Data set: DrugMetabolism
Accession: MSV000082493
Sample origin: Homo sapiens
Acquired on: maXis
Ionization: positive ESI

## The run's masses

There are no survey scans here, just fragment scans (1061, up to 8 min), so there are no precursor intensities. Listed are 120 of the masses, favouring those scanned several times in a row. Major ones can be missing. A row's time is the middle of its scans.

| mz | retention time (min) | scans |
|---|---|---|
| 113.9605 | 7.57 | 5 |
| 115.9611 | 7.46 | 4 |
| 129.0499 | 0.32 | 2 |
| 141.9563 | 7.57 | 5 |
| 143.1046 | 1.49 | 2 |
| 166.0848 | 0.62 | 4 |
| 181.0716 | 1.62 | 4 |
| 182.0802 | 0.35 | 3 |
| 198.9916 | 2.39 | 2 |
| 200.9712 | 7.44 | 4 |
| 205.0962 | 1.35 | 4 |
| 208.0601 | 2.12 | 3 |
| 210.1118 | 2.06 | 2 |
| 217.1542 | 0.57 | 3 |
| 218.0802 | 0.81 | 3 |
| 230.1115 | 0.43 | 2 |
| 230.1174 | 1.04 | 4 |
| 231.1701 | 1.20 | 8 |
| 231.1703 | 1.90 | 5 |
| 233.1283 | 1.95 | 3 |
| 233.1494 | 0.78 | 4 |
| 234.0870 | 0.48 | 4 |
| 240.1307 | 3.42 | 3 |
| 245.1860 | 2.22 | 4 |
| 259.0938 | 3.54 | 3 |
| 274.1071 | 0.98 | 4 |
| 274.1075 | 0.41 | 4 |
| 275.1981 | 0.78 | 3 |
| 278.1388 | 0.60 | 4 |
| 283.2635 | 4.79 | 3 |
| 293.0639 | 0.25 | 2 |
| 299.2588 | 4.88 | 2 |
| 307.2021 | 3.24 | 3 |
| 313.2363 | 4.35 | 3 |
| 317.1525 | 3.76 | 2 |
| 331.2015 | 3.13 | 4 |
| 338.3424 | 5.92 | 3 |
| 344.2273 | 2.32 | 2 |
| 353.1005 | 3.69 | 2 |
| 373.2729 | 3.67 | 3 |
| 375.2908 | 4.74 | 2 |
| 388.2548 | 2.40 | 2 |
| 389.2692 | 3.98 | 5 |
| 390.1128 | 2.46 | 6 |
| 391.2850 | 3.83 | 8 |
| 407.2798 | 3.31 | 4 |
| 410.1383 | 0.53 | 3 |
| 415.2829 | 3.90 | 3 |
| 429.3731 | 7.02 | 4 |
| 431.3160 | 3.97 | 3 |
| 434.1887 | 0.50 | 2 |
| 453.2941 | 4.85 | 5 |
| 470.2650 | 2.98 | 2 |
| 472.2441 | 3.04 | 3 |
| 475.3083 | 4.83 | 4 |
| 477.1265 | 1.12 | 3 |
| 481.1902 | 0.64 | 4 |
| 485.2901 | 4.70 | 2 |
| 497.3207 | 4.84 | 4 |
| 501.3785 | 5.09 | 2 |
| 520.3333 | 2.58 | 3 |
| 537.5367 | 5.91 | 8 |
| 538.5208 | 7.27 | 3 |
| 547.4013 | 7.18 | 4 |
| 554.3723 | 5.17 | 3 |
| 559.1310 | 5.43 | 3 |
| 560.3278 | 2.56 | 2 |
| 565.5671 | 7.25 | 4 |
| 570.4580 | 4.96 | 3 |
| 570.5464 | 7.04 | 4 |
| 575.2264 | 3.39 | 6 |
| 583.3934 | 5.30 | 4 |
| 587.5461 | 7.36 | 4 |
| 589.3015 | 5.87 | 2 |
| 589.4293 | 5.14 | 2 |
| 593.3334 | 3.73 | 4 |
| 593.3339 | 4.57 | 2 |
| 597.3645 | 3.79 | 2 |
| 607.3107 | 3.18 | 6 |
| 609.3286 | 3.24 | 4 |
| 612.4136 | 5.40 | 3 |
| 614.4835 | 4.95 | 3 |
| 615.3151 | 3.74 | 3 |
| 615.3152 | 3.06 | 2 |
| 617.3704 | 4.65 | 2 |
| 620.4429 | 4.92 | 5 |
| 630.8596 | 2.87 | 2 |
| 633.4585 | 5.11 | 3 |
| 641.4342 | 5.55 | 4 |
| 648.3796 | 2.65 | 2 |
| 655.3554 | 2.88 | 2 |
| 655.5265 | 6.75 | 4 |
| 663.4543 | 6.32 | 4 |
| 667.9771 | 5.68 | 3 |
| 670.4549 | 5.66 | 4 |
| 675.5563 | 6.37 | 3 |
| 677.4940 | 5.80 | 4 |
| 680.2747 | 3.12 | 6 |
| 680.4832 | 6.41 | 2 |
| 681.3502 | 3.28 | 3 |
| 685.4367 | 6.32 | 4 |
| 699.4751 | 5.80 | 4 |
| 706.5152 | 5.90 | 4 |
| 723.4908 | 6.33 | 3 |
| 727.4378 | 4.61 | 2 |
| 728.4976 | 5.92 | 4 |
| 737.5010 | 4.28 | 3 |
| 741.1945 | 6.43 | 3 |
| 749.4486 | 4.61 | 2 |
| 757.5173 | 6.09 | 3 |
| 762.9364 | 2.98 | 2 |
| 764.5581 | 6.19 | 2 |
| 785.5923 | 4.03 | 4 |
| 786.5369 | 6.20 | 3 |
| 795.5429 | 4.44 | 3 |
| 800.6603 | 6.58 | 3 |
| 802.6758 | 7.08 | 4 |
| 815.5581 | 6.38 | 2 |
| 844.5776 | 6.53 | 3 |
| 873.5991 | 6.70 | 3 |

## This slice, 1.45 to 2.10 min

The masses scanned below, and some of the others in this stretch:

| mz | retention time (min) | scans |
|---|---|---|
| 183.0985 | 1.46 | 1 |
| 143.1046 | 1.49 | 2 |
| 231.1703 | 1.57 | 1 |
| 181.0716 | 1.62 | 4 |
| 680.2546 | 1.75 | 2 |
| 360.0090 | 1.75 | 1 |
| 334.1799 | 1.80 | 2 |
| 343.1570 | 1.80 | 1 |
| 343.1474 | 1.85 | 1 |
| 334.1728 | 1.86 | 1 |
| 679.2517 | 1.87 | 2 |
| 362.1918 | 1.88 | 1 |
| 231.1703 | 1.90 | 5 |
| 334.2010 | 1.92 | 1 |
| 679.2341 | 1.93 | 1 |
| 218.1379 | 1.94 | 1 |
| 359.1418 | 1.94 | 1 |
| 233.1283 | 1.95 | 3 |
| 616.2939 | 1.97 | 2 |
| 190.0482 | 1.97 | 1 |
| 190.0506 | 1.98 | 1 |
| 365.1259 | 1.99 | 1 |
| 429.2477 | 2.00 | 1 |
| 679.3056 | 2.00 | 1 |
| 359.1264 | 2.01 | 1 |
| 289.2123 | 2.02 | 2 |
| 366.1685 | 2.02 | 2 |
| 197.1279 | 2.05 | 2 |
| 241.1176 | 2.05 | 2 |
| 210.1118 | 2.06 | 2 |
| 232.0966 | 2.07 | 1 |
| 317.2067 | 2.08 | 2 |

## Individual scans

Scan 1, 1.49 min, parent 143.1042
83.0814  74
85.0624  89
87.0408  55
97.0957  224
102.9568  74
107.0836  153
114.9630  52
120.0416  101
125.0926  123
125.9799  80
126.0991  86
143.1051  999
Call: Ion formula probably C6H16NaO2+. Another ion of the same compound would help confirm this.

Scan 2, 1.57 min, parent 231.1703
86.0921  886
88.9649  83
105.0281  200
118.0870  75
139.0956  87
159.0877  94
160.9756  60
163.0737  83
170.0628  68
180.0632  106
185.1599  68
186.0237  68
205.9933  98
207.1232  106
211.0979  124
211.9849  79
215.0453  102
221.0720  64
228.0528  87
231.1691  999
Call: Ion formula probably C11H23N2O3+.

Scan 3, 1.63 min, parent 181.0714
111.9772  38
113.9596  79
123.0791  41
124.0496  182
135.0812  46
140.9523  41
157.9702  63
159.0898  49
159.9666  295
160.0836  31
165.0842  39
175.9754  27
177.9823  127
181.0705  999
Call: Composition C7H9N4O2+; not identified further. This scan alone may not settle the call.

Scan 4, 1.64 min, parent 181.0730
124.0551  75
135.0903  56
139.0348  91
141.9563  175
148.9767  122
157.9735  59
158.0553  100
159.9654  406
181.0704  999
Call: Composition C7H9N4O2+; not identified further. This scan alone may not settle the call.

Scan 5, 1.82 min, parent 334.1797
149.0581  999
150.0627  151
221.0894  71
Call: Ion formula probably C14H28N3O4S+. The call may need more than this one scan.
Annotated peaks: m/z 149.0581 C9H9O2+

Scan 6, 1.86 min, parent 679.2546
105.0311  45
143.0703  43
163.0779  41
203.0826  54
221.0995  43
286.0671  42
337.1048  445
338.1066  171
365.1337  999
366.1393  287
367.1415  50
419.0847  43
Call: Tentative formulas, best first: C31H44NaO15+, score 0.11.

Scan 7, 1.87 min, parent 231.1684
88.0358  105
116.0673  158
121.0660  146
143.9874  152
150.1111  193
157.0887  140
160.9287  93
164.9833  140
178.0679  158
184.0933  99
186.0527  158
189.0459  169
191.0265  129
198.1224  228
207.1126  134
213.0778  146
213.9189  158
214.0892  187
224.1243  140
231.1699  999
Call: Ion formula probably C11H23N2O3+. This scan alone may not settle the call.

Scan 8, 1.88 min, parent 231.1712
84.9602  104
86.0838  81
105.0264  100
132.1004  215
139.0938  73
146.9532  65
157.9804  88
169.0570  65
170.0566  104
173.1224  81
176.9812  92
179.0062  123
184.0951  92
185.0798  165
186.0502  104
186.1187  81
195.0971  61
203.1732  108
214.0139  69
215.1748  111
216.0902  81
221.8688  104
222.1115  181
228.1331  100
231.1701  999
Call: Ion formula probably C11H23N2O3+. This scan alone may not settle the call.

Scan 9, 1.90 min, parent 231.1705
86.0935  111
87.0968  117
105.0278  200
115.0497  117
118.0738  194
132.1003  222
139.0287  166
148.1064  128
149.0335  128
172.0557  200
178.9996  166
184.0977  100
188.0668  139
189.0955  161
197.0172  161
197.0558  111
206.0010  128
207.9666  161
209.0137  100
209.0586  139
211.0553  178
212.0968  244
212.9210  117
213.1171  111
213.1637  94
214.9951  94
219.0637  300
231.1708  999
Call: Ion formula probably C11H23N2O3+. This scan alone may not settle the call. Some main peaks are unassigned, so the spectrum may be mixed.

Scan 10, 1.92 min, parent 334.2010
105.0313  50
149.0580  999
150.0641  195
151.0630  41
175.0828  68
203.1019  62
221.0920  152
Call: Ion formula probably C19H28NO4+.
Annotated peaks: m/z 149.0580 C9H9O2+; m/z 105.0313 C7H5O+

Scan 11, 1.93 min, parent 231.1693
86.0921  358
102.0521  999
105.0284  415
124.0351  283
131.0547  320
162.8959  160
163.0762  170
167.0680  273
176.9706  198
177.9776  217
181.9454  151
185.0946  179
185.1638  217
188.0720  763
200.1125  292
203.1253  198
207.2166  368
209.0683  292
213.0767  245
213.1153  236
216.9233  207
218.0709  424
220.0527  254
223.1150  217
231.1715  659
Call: Ion formula probably C11H23N2O3+. This scan alone may not settle the call. Some main peaks are unassigned, so the spectrum may be mixed.

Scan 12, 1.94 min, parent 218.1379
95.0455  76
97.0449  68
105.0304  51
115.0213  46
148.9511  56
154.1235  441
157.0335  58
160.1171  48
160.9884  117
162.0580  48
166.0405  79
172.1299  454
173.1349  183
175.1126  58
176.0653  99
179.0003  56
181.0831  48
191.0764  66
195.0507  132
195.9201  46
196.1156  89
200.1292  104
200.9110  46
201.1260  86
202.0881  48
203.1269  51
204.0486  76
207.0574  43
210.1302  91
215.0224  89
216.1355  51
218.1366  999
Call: Ion formula probably C10H20NO4+.

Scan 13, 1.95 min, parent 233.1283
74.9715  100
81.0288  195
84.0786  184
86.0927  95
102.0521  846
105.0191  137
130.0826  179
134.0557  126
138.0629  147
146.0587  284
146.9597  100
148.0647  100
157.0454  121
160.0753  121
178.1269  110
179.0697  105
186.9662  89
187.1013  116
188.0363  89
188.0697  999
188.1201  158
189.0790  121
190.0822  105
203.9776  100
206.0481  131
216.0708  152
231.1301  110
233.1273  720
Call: Ion C13H17N2O2+, likely [M+H]+ of C13H16N2O2; structure open.

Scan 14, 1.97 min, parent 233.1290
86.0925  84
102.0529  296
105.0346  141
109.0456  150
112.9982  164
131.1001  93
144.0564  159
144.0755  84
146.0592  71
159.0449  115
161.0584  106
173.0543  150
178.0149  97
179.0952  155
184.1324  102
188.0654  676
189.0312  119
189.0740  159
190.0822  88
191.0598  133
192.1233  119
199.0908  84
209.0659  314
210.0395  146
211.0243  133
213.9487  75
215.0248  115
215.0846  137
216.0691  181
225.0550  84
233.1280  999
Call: Composition C13H17N2O2+; not identified further. This scan alone may not settle the call.

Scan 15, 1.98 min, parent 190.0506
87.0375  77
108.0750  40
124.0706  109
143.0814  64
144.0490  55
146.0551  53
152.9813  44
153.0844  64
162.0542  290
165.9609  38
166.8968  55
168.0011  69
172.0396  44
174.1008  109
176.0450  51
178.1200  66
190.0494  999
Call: Ion C10H8NO3+, likely [M+H]+ of C10H7NO3; structure open.

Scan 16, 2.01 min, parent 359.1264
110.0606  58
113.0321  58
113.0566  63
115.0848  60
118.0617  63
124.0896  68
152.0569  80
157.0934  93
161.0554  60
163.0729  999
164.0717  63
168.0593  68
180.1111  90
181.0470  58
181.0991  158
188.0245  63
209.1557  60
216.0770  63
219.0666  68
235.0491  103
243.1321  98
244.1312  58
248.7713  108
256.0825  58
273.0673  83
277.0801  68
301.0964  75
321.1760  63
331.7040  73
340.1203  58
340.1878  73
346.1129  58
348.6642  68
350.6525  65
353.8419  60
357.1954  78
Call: Composition C18H19N2O6+; not identified further. This scan alone may not settle the call.

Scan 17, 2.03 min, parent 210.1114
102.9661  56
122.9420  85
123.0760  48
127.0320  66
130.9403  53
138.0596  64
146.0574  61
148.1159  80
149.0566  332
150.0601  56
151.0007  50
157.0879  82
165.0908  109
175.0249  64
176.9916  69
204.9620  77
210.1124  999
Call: Composition C11H16NO3+; not identified further. This scan alone may not settle the call.

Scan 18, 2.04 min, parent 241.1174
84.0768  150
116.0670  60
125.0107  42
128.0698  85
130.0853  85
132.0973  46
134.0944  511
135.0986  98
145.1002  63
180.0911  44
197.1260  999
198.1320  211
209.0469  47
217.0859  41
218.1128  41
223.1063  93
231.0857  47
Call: Losses from the precursor: CO2 to 197.1260. Tentative formulas, best first: C11H17N2O4+, score 0.66. If right, neutral C11H16N2O4, [M+H]+. Under C11H17N2O4+: fragments: 223.1063 C11H15N2O3+, 197.1260 C10H17N2O2+, 134.0944 C9H12N+, 130.0853 C6H12NO2+, 128.0698 C6H10NO2+.

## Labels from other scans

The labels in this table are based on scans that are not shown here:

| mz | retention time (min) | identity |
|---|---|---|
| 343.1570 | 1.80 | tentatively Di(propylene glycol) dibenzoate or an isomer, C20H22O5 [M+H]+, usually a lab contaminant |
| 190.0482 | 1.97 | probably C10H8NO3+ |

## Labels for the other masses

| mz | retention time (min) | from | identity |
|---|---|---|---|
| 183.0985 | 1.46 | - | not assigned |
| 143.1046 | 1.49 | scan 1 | tentatively C6H16NaO2+ |
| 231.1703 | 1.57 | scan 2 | tentatively C11H23N2O3+ |
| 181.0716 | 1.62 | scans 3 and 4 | probably C7H9N4O2+ |
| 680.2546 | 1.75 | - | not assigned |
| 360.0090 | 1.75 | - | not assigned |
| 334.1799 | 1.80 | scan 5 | tentatively C14H28N3O4S+ |
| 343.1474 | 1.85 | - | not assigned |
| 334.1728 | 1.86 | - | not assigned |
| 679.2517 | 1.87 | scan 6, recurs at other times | not assigned (perhaps background, or a peak's tail) |
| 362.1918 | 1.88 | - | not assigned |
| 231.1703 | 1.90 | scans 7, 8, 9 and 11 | tentatively C11H23N2O3+ |
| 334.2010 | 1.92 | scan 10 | tentatively C19H28NO4+ |
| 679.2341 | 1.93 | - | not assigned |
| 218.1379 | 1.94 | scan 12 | tentatively C10H20NO4+ |
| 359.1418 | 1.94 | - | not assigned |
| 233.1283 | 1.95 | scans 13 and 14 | probably C13H16N2O2 [M+H]+ |
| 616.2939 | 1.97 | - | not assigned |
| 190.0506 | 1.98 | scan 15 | probably C10H7NO3 [M+H]+ |
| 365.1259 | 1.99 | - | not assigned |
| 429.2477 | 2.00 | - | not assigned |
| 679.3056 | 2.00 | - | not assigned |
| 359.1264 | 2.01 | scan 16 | probably C18H19N2O6+ |
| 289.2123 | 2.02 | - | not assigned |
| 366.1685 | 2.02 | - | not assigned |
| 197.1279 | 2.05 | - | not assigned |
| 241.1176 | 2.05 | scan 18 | not assigned |
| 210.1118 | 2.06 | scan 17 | probably C11H16NO3+ |
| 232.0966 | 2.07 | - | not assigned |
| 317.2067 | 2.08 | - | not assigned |